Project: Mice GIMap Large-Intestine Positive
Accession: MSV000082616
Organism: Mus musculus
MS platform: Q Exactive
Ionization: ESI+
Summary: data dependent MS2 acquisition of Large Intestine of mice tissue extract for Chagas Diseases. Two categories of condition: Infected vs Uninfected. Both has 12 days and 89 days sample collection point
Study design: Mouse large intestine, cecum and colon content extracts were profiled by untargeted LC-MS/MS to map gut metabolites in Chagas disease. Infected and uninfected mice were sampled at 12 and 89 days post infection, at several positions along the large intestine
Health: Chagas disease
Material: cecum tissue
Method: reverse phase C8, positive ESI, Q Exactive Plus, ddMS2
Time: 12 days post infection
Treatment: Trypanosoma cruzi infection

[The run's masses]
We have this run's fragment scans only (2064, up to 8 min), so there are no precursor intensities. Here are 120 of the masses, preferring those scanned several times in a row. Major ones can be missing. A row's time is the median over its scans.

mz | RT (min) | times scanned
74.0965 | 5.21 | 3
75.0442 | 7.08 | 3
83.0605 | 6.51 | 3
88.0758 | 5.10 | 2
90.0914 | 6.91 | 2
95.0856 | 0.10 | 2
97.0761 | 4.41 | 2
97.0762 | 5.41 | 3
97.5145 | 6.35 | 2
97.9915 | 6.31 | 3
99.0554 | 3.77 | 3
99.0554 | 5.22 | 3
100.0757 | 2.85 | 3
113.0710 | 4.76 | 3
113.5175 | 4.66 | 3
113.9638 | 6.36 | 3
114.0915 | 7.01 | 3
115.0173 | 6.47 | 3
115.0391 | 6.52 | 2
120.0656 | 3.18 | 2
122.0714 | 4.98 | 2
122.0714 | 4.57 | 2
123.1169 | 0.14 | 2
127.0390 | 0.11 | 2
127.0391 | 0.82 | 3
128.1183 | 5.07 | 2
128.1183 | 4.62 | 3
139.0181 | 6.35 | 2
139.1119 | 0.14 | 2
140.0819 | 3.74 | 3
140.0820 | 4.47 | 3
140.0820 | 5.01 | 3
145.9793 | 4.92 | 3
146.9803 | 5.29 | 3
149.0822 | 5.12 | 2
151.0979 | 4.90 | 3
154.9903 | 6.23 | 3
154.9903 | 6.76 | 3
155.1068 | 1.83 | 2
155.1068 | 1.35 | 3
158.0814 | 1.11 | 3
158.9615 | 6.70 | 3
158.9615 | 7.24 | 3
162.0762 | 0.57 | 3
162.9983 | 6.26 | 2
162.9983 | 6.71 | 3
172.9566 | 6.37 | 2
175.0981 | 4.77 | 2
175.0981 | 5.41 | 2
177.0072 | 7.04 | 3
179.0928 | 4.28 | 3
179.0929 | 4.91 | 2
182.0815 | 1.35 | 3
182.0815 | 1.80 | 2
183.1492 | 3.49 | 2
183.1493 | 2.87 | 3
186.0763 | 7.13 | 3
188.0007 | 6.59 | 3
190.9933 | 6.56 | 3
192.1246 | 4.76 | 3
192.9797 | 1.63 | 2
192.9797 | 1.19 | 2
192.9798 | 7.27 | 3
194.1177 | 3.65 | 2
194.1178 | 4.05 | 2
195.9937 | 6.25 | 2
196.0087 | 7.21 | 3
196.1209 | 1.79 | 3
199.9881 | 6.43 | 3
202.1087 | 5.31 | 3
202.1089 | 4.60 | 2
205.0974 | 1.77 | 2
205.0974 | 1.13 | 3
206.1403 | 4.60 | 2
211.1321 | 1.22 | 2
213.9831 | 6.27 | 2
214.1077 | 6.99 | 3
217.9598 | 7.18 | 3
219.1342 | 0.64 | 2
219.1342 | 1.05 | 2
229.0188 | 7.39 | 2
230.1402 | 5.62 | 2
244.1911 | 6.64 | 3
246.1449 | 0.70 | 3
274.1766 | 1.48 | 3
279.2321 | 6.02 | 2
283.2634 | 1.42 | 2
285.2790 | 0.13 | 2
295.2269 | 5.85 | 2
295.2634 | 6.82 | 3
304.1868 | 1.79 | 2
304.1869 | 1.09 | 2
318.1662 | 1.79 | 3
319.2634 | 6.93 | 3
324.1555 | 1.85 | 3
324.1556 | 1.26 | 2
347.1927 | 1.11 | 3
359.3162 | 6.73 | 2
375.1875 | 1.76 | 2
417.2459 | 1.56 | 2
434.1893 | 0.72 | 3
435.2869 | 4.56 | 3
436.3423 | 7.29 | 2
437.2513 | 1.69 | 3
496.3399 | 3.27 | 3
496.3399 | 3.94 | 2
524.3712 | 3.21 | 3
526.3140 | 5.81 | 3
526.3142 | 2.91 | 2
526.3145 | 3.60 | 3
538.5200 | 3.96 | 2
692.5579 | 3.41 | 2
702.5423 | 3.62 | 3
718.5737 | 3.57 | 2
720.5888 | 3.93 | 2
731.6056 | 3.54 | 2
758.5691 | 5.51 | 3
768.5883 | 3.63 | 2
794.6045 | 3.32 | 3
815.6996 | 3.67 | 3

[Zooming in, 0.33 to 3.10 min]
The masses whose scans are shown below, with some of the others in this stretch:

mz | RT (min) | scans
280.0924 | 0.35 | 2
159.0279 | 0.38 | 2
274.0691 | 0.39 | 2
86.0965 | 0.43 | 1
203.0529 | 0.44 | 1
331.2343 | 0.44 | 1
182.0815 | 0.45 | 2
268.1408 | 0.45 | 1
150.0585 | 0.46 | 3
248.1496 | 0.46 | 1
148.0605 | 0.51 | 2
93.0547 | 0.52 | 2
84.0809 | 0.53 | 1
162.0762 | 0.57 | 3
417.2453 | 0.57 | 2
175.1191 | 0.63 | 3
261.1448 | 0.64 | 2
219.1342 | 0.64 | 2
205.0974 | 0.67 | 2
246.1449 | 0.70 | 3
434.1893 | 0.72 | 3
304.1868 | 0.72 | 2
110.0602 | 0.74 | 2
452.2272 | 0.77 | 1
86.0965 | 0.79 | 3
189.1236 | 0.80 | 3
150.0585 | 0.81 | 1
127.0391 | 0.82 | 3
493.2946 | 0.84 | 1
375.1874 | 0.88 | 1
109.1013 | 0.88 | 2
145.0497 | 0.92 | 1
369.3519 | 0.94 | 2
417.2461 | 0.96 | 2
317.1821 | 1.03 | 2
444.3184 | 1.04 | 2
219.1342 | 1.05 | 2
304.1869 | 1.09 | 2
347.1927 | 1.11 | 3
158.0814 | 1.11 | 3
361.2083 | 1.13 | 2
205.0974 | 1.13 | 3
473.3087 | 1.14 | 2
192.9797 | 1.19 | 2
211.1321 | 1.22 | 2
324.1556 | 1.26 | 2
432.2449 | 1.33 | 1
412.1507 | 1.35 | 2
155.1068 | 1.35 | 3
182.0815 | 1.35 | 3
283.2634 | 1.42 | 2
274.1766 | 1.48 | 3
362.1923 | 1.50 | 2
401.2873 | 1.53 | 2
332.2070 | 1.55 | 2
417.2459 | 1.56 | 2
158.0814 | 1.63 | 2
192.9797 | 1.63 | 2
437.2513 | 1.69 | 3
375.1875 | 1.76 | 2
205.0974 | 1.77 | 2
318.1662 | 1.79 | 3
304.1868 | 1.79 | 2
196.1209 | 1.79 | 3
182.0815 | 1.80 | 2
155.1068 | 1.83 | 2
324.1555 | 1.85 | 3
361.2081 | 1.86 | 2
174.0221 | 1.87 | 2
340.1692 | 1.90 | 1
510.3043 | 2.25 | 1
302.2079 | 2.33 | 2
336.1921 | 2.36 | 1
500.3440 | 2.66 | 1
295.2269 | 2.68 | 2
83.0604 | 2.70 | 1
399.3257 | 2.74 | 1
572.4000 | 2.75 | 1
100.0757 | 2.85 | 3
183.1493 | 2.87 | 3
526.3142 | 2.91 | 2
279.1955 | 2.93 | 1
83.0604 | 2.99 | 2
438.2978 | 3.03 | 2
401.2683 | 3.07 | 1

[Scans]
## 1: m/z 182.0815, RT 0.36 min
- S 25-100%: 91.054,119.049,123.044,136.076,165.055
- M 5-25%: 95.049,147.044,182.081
Ion formula C9H12NO3+; adduct and structure open. Class: Carboxylic acids and derivatives.
Fragment ions:
m/z 91.054 C7H7+ (loss of C2H5NO3)
m/z 95.049 C6H7O+ (loss of C3H5NO2)
m/z 119.049 C8H7O+ (loss of CH5NO2)
m/z 123.044 C7H7O2+ (loss of C2H5NO)
m/z 136.076 C8H10NO+ (loss of CH2O2)
m/z 147.044 C9H7O2+ (loss of H2O + NH3)
m/z 165.055 C9H9O3+ (loss of NH3)
m/z 182.081 C9H12NO3+ precursor

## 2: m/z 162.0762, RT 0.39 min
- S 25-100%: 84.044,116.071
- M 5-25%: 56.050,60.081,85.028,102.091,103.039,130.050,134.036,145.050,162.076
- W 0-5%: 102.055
Neutral formula C6H11NO4 ([M+H]+); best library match Glutamic acid gamma methyl ester, SMILES C(CC(=O)OC)C(N)C(=O)O.
Fragment ions:
m/z 56.050 C3H6N+
m/z 84.044 C4H6NO+ (loss of C2H6O3)
m/z 85.028 C4H5O2+ (loss of C2H7NO2)
m/z 102.055 C4H8NO2+ (loss of C2H4O2)
m/z 103.039 C4H7O3+ (loss of C2H5NO)
m/z 116.071 C5H10NO2+ (loss of CH2O2)
m/z 130.050 C5H8NO3+ (loss of CH4O)
m/z 145.050 C6H9O4+ (loss of NH3)
m/z 162.076 C6H12NO4+ precursor

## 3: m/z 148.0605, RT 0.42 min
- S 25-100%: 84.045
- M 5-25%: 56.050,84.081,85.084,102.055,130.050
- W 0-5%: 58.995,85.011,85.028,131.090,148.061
C5H9NO4, seen as [M+H]+. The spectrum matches glutamic acid, NC(CCC(=O)O)C(=O)O (MSI level 2). Stereochemistry is not determined. Class: Organic acids and derivatives > Carboxylic acids and derivatives.
Fragment ions:
m/z 56.050 C3H6N+ (loss of C2H4O4)
m/z 84.045 C4H6NO+ (loss of CH2O2 + H2O)
m/z 85.028 C4H5O2+ (loss of CH5NO2)
m/z 102.055 C4H8NO2+ (loss of CH2O2)
m/z 130.050 C5H8NO3+ (loss of H2O)
m/z 148.061 C5H10NO4+ precursor

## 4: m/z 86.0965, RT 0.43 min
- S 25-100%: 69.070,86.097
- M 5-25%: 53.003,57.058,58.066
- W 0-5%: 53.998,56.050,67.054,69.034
Ion formula C5H12N+; adduct and structure open.
Fragment ions:
m/z 56.050 C3H6N+ (loss of C2H6)
m/z 58.066 C3H8N+ (loss of C2H4)
m/z 69.070 C5H9+ (loss of NH3)
m/z 86.097 C5H12N+ precursor

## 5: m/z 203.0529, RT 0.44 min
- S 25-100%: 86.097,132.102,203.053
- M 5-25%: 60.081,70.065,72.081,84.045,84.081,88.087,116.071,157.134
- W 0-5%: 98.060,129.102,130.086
Small ions: 84.045 C4H6NO+.

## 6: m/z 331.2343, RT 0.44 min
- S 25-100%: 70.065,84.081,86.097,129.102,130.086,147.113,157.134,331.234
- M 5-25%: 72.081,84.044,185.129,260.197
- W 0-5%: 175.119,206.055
[M+H]+ of C15H30N4O4; a weak lead is alanylisoleucyllysine, CCC(C)C(NC(=O)C(C)N)C(=O)NC(CCCCN)C(=O)O or something close to it. Class: Polypeptides.
Fragment ions:
m/z 70.065 C4H8N+
m/z 72.081 C4H10N+
m/z 84.044 C4H6NO+
m/z 84.081 C5H10N+
m/z 86.097 C5H12N+
m/z 129.102 C6H13N2O+
m/z 130.086 C6H12NO2+
m/z 147.113 C6H15N2O2+
m/z 157.134 C8H17N2O+
m/z 175.119 C6H15N4O2+
m/z 185.129 C9H17N2O2+
m/z 260.197 C12H26N3O3+ (loss of C3H5NO)
m/z 331.234 C15H31N4O4+ precursor
Chance of each structure for C15H30N4O4 [M+H]+:
0.08 alanylisoleucyllysine, CCC(C)C(NC(=O)C(C)N)C(=O)NC(CCCCN)C(=O)O
0.06 alanylleucyllysine, CC(C)CC(NC(=O)C(C)N)C(=O)NC(CCCCN)C(=O)O
0.86 not listed

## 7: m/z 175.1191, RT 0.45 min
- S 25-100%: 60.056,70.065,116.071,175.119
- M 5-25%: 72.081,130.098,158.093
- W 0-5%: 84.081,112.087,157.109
Level 2: Arginine | C6H14N4O2 | [M+H]+ | C(=N)(N)NCCCC(N)C(=O)O. Class: Organic acids and derivatives / Carboxylic acids and derivatives.
Fragment ions:
m/z 70.065 C4H8N+
m/z 72.081 C4H10N+
m/z 112.087 C5H10N3+ (loss of CH5NO2)
m/z 116.071 C5H10NO2+ (loss of CH5N3)
m/z 130.098 C5H12N3O+ (loss of CH3NO)
m/z 158.093 C6H12N3O2+ (loss of NH3)
m/z 175.119 C6H15N4O2+ precursor

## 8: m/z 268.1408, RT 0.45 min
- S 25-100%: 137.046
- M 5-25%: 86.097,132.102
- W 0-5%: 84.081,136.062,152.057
Likely formula C11H17N5O3 ([M+H]+, ion C11H18N5O3+). Class: Carboxylic acids and derivatives.
Fragment ions:
m/z 86.097 C5H12N+
m/z 132.102 C6H14NO2+
m/z 136.062 C5H6N5+
m/z 137.046 C5H5N4O+

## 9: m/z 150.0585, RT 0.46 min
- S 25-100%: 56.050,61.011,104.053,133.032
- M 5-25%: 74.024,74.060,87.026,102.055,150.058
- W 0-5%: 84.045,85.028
[M+H]+ of Methionine (C5H11NO2S); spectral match. CSCCC(N)C(=O)O. Class: Carboxylic acids and derivatives.
Fragment ions:
m/z 56.050 C3H6N+ (loss of C2H6O2S)
m/z 61.011 C2H5S+ (loss of C3H7NO2)
m/z 74.024 C2H4NO2+ (loss of C3H8S)
m/z 74.060 C3H8NO+ (loss of C2H4OS)
m/z 84.045 C4H6NO+
m/z 85.028 C4H5O2+
m/z 87.026 C4H7S+ (loss of CH5NO2)
m/z 102.055 C4H8NO2+ (loss of CH4S)
m/z 104.053 C4H10NS+ (loss of CH2O2)
m/z 133.032 C5H9O2S+ (loss of NH3)
m/z 150.058 C5H12NO2S+ precursor

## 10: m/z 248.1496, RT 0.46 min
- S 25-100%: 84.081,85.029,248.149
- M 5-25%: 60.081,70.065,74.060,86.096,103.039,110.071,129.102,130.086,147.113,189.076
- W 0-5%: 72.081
Lipid: CAR 4:0;O (C11H21NO5, [M+H]+).
Fragment ions:
m/z 60.081 C3H10N+
m/z 70.065 C4H8N+
m/z 72.081 C4H10N+
m/z 74.060 C3H8NO+
m/z 84.081 C5H10N+
m/z 85.029 C4H5O2+
m/z 86.096 C5H12N+
m/z 103.039 C4H7O3+
m/z 130.086 C6H12NO2+
m/z 189.076 C8H13O5+ (loss of C3H9N)
m/z 248.149 C11H22NO5+ precursor

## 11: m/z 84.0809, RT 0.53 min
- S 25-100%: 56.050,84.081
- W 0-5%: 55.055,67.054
Ion formula C5H10N+; adduct and structure open.
Fragment ions:
m/z 55.055 C4H7+ (loss of CH3N)
m/z 56.050 C3H6N+ (loss of C2H4)
m/z 67.054 C5H7+ (loss of NH3)
m/z 84.081 C5H10N+ precursor
Chance of each structure:
0.14 Prolinol, OCC1CCCN1 as [M+H-H2O]+
0.10 piperidin-3-ol, OC1CCCNC1 as [M+H-H2O]+
0.05 Tetrahydropyridine, C1=CNCCC1 as [M+H]+
0.71 not listed

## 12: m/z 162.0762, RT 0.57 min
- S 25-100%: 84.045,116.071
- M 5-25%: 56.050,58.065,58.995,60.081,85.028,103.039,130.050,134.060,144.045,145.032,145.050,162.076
[M+H]+ of C6H11NO4. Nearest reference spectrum Glutamic acid gamma methyl ester, COC(=O)CCC(N)C(=O)O; the fit is partial, so an isomer is as likely.
Fragment ions:
m/z 56.050 C3H6N+
m/z 84.045 C4H6NO+ (loss of C2H6O3)
m/z 85.028 C4H5O2+ (loss of C2H7NO2)
m/z 103.039 C4H7O3+ (loss of C2H5NO)
m/z 116.071 C5H10NO2+ (loss of CH2O2)
m/z 130.050 C5H8NO3+ (loss of CH4O)
m/z 145.050 C6H9O4+ (loss of NH3)
m/z 162.076 C6H12NO4+ precursor

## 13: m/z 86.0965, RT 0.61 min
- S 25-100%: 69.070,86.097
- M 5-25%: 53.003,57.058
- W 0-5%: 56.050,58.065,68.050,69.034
Ion formula C5H12N+; adduct and structure open. May be an in-source fragment.
Fragment ions:
m/z 56.050 C3H6N+ (loss of C2H6)
m/z 58.065 C3H8N+ (loss of C2H4)
m/z 69.070 C5H9+ (loss of NH3)
m/z 86.097 C5H12N+ precursor

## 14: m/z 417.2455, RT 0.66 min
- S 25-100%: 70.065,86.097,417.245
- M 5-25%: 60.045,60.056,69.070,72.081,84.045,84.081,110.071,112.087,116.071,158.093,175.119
Likely formula C17H32N6O6 ([M+H]+, ion C17H33N6O6+). Class: Polypeptides.
Fragment ions:
m/z 60.045 C2H6NO+
m/z 69.070 C5H9+
m/z 70.065 C4H8N+
m/z 72.081 C4H10N+
m/z 84.045 C4H6NO+
m/z 84.081 C5H10N+
m/z 86.097 C5H12N+
m/z 110.071 C5H8N3+
m/z 112.087 C5H10N3+
m/z 116.071 C5H10NO2+
m/z 158.093 C6H12N3O2+
m/z 175.119 C6H15N4O2+
m/z 417.245 C17H33N6O6+ precursor

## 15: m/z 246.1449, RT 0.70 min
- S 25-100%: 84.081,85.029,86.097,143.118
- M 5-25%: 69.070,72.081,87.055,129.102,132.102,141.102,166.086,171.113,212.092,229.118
Likely formula C10H19N3O4 ([M+H]+, ion C10H20N3O4+). Class: Carboxylic acids and derivatives.
Fragment ions:
m/z 69.070 C5H9+
m/z 72.081 C4H10N+
m/z 84.081 C5H10N+
m/z 85.029 C4H5O2+
m/z 86.097 C5H12N+
m/z 87.055 C3H7N2O+
m/z 129.102 C6H13N2O+
m/z 132.102 C6H14NO2+
m/z 141.102 C7H13N2O+
m/z 143.118 C7H15N2O+
m/z 166.086 C9H12NO2+
m/z 171.113 C8H15N2O2+ (loss of C2H5NO2)
m/z 229.118 C10H17N2O4+ (loss of NH3)

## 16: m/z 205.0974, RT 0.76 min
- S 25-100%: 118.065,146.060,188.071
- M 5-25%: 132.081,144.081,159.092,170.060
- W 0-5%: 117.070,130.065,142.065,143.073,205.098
C11H12N2O2, seen as [M+H]+. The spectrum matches Tryptophan, NC(Cc1c[nH]c2ccccc12)C(=O)O (MSI level 2). Class: Indoles and derivatives.
Fragment ions:
m/z 117.070 C9H9+ (loss of C2H4N2O2)
m/z 118.065 C8H8N+ (loss of C3H5NO2)
m/z 130.065 C9H8N+ indolylmethyl (quinolinium)
m/z 132.081 C9H10N+ (loss of C2H3NO2)
m/z 142.065 C10H8N+ (loss of CH5NO2)
m/z 144.081 C10H10N+ (loss of CH3NO2)
m/z 146.060 C9H8NO+ (loss of C2H5NO)
m/z 159.092 C10H11N2+ tryptophan immonium
m/z 170.060 C11H8NO+ (loss of H2O + NH3)
m/z 188.071 C11H10NO2+ (loss of NH3)
m/z 205.098 C11H13N2O2+ precursor

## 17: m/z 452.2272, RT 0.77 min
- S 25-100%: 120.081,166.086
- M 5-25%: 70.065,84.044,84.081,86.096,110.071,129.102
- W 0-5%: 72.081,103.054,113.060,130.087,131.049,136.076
Small ions: 129.102 C6H13N2O+, 120.081 C8H10N+, 110.071 C5H8N3+, 86.096 C5H12N+, 84.081 C5H10N+, 84.044 C4H6NO+, 70.065 C4H8N+.

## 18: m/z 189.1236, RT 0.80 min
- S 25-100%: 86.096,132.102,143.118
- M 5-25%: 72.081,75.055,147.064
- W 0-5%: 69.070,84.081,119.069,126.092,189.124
Ion formula C8H17N2O3+; adduct and structure open. Class: Carboxylic acids and derivatives.
Fragment ions:
m/z 72.081 C4H10N+
m/z 75.055 C2H7N2O+
m/z 86.096 C5H12N+
m/z 132.102 C6H14NO2+ (loss of C2H3NO)
m/z 143.118 C7H15N2O+ (loss of CH2O2)
m/z 189.124 C8H17N2O3+ precursor

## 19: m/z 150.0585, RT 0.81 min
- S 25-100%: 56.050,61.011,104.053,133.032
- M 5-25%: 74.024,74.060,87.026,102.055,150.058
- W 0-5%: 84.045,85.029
C5H11NO2S, seen as [M+H]+. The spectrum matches Methionine, CSCCC(N)C(=O)O (MSI level 2). (Organic acids and derivatives / Carboxylic acids and derivatives).
Fragment ions:
m/z 56.050 C3H6N+ (loss of C2H6O2S)
m/z 61.011 C2H5S+ (loss of C3H7NO2)
m/z 74.024 C2H4NO2+ (loss of C3H8S)
m/z 74.060 C3H8NO+ (loss of C2H4OS)
m/z 84.045 C4H6NO+
m/z 85.029 C4H5O2+
m/z 87.026 C4H7S+ (loss of CH5NO2)
m/z 102.055 C4H8NO2+ (loss of CH4S)
m/z 104.053 C4H10NS+ (loss of CH2O2)
m/z 133.032 C5H9O2S+ (loss of NH3)
m/z 150.058 C5H12NO2S+ precursor

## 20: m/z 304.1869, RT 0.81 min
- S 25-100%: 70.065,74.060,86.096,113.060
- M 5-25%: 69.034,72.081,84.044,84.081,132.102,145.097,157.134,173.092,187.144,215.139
Likely formula C13H25N3O5 ([M+H]+, ion C13H26N3O5+).
Fragment ions:
m/z 69.034 C4H5O+
m/z 70.065 C4H8N+
m/z 72.081 C4H10N+
m/z 74.060 C3H8NO+
m/z 84.044 C4H6NO+
m/z 84.081 C5H10N+
m/z 86.096 C5H12N+
m/z 113.060 C6H9O2+
m/z 132.102 C6H14NO2+
m/z 145.097 C6H13N2O2+
m/z 157.134 C8H17N2O+
m/z 173.092 C7H13N2O3+
m/z 187.144 C9H19N2O2+
m/z 215.139 C10H19N2O3+ (loss of C3H7NO2)
Chance of each structure for C13H25N3O5 [M+H]+:
0.23 Thr-Ala-Ile, CCC(C)C(NC(=O)C(C)NC(=O)C(N)C(C)O)C(=O)O
0.03 Ala-Thr-Ile, CCC(C)C(NC(=O)C(NC(=O)C(C)N)C(C)O)C(=O)O
0.74 not listed

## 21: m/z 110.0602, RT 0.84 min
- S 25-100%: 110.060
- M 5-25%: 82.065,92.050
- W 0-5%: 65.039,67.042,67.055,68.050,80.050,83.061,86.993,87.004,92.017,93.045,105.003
Ion formula C6H8NO+; adduct and structure open.
Fragment ions:
m/z 65.039 C5H5+ (loss of CH3NO)
m/z 67.055 C5H7+ (loss of HNCO)
m/z 68.050 C4H6N+ (loss of C2H2O)
m/z 80.050 C5H6N+ (loss of CH2O)
m/z 82.065 C5H8N+ (loss of CO)
m/z 92.050 C6H6N+ (loss of H2O)
m/z 110.060 C6H8NO+ precursor

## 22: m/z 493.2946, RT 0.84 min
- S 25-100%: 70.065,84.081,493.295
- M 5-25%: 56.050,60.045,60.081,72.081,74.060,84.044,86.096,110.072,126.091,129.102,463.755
Small ions: 129.102 C6H13N2O+, 126.091 C7H12NO+, 110.072 C5H8N3+, 86.096 C5H12N+, 84.081 C5H10N+, 84.044 C4H6NO+, 74.060 C3H8NO+, 72.081 C4H10N+, 70.065 C4H8N+, 60.081 C3H10N+, 60.045 C2H6NO+, 56.050 C3H6N+.

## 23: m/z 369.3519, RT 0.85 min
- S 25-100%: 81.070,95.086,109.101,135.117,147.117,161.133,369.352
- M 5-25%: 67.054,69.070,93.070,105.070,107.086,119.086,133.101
The ion is best explained as C27H45+.
Fragment ions:
m/z 67.054 C5H7+
m/z 69.070 C5H9+
m/z 81.070 C6H9+
m/z 93.070 C7H9+
m/z 95.086 C7H11+
m/z 105.070 C8H9+
m/z 107.086 C8H11+
m/z 109.101 C8H13+
m/z 119.086 C9H11+
m/z 133.101 C10H13+
m/z 135.117 C10H15+
m/z 147.117 C11H15+
m/z 161.133 C12H17+
m/z 369.352 C27H45+ precursor

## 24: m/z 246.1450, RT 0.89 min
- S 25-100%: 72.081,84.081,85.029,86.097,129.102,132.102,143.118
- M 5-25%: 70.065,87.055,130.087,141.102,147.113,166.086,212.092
Likely formula C10H19N3O4 ([M+H]+, ion C10H20N3O4+). Class: Carboxylic acids and derivatives.
Fragment ions:
m/z 70.065 C4H8N+
m/z 72.081 C4H10N+
m/z 84.081 C5H10N+
m/z 85.029 C4H5O2+
m/z 86.097 C5H12N+
m/z 87.055 C3H7N2O+
m/z 129.102 C6H13N2O+
m/z 130.087 C6H12NO2+
m/z 132.102 C6H14NO2+
m/z 141.102 C7H13N2O+
m/z 143.118 C7H15N2O+
m/z 147.113 C6H15N2O2+ (loss of C4H5NO2)
m/z 166.086 C9H12NO2+

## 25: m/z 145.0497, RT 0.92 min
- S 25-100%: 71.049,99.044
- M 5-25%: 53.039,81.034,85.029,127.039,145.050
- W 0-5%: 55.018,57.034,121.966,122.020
Ion formula C6H9O4+; adduct and structure open.
Fragment ions:
m/z 53.039 C4H5+ (loss of C2H4O4)
m/z 55.018 C3H3O+ (loss of C3H6O3)
m/z 57.034 C3H5O+ (loss of C3H4O3)
m/z 71.049 C4H7O+ (loss of C2H2O3)
m/z 81.034 C5H5O+ (loss of CH2O2 + H2O)
m/z 85.029 C4H5O2+ (loss of C2H4O2)
m/z 99.044 C5H7O2+ (loss of CH2O2)
m/z 127.039 C6H7O3+ (loss of H2O)
m/z 145.050 C6H9O4+ precursor

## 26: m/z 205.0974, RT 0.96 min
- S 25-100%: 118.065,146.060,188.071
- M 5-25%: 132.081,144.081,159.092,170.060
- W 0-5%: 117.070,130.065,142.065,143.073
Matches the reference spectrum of Tryptophan. Formula C11H12N2O2, ion [M+H]+, structure c12ccccc1c(CC(N)C(=O)O)c[nH]2. Class: Indoles and derivatives.
Fragment ions:
m/z 117.070 C9H9+ (loss of C2H4N2O2)
m/z 118.065 C8H8N+ (loss of C3H5NO2)
m/z 130.065 C9H8N+ indolylmethyl (quinolinium)
m/z 132.081 C9H10N+ (loss of C2H3NO2)
m/z 142.065 C10H8N+ (loss of CH5NO2)
m/z 144.081 C10H10N+ (loss of CH3NO2)
m/z 146.060 C9H8NO+ (loss of C2H5NO)
m/z 159.092 C10H11N2+ tryptophan immonium
m/z 170.060 C11H8NO+ (loss of H2O + NH3)
m/z 188.071 C11H10NO2+ (loss of NH3)

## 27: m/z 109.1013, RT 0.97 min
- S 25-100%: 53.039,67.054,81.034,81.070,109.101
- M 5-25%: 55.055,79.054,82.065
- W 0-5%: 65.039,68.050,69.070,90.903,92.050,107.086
Ion formula C8H13+; adduct and structure open.
Fragment ions:
m/z 53.039 C4H5+ (loss of C4H8)
m/z 55.055 C4H7+ (loss of C4H6)
m/z 67.054 C5H7+ (loss of C3H6)
m/z 69.070 C5H9+ (loss of C3H4)
m/z 79.054 C6H7+ (loss of C2H6)
m/z 81.070 C6H9+ (loss of C2H4)
m/z 109.101 C8H13+ precursor

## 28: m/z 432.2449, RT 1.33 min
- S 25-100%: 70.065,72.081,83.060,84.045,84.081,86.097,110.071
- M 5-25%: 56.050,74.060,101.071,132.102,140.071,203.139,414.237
Best ion formula, uncertain: C18H34N5O7+.
Fragment ions:
m/z 56.050 C3H6N+
m/z 70.065 C4H8N+
m/z 72.081 C4H10N+
m/z 74.060 C3H8NO+
m/z 83.060 C4H7N2+
m/z 84.045 C4H6NO+
m/z 84.081 C5H10N+
m/z 86.097 C5H12N+
m/z 101.071 C4H9N2O+
m/z 110.071 C5H8N3+
m/z 132.102 C6H14NO2+
m/z 140.071 C7H10NO2+
m/z 203.139 C9H19N2O3+
m/z 414.237 C18H32N5O6+ (loss of H2O)

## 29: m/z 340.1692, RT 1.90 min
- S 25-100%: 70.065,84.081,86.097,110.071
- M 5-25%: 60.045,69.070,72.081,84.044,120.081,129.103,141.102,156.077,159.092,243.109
Candidate ion formulas, none certain: C16H26N3O3S+, score 0.55. Top candidate: [M+H]+ of C16H25N3O3S. Assuming C16H26N3O3S+: fragments: 159.092 C10H11N2+, 156.077 C6H10N3O2+, 141.102 C7H13N2O+, 129.103 C6H13N2O+, 120.081 C8H10N+, 110.071 C5H8N3+, 86.097 C5H12N+, 84.081 C5H10N+, 84.044 C4H6NO+, 72.081 C4H10N+, 70.065 C4H8N+, 69.070 C5H9+, 60.045 C2H6NO+.

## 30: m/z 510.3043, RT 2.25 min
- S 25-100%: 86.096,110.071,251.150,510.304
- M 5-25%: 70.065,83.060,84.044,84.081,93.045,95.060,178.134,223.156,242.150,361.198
Likely formula C23H39N7O6 ([M+H]+, ion C23H40N7O6+).
Fragment ions:
m/z 70.065 C4H8N+
m/z 83.060 C4H7N2+
m/z 84.044 C4H6NO+
m/z 84.081 C5H10N+
m/z 86.096 C5H12N+
m/z 93.045 C5H5N2+
m/z 95.060 C5H7N2+
m/z 110.071 C5H8N3+
m/z 178.134 C10H16N3+
m/z 223.156 C11H19N4O+
m/z 242.150 C11H20N3O3+
m/z 251.150 C12H19N4O2+
m/z 361.198 C17H25N6O3+
m/z 510.304 C23H40N7O6+ precursor

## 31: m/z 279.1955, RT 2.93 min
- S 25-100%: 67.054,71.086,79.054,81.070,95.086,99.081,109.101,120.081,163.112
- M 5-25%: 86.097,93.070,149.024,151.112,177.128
Small ions: 163.112 C11H15O+, 151.112 C10H15O+, 109.101 C8H13+, 99.081 C6H11O+, 95.086 C7H11+, 93.070 C7H9+, 86.097 C5H12N+, 81.070 C6H9+, 79.054 C6H7+, 71.086 C5H11+, 67.054 C5H7+.

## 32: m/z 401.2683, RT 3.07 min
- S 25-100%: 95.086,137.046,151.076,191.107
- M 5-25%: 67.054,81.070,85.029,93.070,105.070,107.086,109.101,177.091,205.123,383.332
Tentatively 11'-carboxy-gamma-tocotrienol, CC(=CCCC1(C)CCc2cc(O)c(C)c(C)c2O1)CCC=C(C)CCC(=O)O (C25H36O4, [M+H]+). Class: Prenol lipids.
Fragment ions:
m/z 67.054 C5H7+
m/z 81.070 C6H9+
m/z 85.029 C4H5O2+
m/z 93.070 C7H9+
m/z 95.086 C7H11+
m/z 105.070 C8H9+
m/z 107.086 C8H11+
m/z 109.101 C8H13+
m/z 151.076 C9H11O2+
m/z 177.091 C11H13O2+
m/z 191.107 C12H15O2+
m/z 205.123 C13H17O2+
Chance of each structure for C25H36O4 [M+H]+:
0.51 11'-carboxy-gamma-tocotrienol, CC(=CCCC1(C)CCc2cc(O)c(C)c(C)c2O1)CCC=C(C)CCC(=O)O
0.49 not listed

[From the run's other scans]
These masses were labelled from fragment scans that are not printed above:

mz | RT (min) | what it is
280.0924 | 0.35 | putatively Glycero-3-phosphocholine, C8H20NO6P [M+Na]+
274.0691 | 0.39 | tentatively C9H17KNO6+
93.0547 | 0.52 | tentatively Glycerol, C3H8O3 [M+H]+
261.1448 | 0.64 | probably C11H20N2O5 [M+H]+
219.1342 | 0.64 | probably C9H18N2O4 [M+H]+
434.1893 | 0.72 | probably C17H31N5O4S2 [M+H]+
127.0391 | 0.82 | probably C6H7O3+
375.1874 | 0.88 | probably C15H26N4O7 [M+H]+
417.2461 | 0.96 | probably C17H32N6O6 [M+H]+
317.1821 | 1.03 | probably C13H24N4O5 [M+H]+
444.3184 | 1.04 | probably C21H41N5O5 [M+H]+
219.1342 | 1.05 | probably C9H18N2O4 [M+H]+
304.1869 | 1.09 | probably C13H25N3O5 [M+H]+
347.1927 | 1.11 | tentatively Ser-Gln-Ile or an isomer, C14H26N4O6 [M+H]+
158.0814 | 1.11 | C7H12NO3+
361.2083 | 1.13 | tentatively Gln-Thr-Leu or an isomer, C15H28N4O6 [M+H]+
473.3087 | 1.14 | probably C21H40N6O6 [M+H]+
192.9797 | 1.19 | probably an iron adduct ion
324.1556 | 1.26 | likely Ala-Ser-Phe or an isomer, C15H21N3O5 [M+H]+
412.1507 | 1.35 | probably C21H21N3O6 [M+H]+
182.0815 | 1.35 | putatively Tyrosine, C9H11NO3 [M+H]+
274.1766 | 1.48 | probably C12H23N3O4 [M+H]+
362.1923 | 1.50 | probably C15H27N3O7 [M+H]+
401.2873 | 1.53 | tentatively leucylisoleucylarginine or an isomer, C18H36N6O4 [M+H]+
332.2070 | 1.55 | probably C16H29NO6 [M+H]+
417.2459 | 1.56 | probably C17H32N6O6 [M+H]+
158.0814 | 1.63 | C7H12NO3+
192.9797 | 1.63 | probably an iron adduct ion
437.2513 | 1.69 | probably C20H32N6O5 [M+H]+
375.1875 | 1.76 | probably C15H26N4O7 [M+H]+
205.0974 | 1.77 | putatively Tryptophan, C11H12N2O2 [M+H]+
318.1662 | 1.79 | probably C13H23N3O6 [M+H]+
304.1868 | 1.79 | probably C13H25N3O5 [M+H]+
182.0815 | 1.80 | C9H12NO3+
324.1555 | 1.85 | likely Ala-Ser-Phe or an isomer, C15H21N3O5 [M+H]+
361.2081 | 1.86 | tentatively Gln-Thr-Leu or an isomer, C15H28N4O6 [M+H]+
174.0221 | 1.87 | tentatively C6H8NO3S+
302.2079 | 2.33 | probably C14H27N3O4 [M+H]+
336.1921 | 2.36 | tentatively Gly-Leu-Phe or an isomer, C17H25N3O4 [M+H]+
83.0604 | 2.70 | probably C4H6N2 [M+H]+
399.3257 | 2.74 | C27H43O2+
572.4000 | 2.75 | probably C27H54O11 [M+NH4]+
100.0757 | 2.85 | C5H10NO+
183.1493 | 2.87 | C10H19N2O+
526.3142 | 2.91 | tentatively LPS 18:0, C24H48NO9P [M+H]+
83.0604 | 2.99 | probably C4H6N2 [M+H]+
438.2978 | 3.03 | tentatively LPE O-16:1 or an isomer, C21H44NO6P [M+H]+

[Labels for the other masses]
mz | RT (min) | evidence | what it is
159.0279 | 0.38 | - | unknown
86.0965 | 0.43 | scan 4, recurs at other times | C5H12N+ (perhaps background, or a peak's tail)
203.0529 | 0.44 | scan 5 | unknown
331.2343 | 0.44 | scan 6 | tentatively alanylisoleucyllysine or an isomer, C15H30N4O4 [M+H]+
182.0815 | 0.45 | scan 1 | C9H12NO3+
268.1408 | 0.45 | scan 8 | probably C11H17N5O3 [M+H]+
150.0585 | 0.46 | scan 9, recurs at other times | putatively Methionine, C5H11NO2S [M+H]+ (perhaps background, or a peak's tail)
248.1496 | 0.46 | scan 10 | CAR 4:0;O, C11H21NO5 [M+H]+
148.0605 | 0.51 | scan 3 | putatively glutamic acid, C5H9NO4 [M+H]+
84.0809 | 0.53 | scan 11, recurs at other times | C5H10N+ (perhaps background, or a peak's tail)
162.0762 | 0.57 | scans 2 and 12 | putatively Glutamic acid gamma methyl ester, C6H11NO4 [M+H]+
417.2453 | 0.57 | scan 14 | probably C17H32N6O6 [M+H]+
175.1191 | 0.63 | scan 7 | putatively Arginine, C6H14N4O2 [M+H]+
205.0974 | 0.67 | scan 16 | putatively Tryptophan, C11H12N2O2 [M+H]+
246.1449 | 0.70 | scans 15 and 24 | probably C10H19N3O4 [M+H]+
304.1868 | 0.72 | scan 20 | probably C13H25N3O5 [M+H]+
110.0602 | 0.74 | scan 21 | C6H8NO+
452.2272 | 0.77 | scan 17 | unknown
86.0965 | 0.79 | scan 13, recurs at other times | C5H12N+ (perhaps background, or a peak's tail)
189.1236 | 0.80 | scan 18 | C8H17N2O3+
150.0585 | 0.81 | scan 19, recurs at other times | putatively Methionine, C5H11NO2S [M+H]+ (perhaps background, or a peak's tail)
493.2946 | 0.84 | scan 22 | unknown
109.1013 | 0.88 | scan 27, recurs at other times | C8H13+ (perhaps background, or a peak's tail)
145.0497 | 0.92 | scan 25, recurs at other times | C6H9O4+ (perhaps background, or a peak's tail)
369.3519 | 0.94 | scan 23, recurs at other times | C27H45+ (perhaps background, or a peak's tail)
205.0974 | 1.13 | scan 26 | putatively Tryptophan, C11H12N2O2 [M+H]+
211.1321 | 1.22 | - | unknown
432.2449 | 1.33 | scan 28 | tentatively C18H34N5O7+
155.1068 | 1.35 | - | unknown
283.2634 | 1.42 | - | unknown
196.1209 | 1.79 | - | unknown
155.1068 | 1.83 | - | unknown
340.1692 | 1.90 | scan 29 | unknown
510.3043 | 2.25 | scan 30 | probably C23H39N7O6 [M+H]+
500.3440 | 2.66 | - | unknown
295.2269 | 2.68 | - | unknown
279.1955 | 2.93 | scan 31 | unknown
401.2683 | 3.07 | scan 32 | tentatively 11'-carboxy-gamma-tocotrienol, C25H36O4 [M+H]+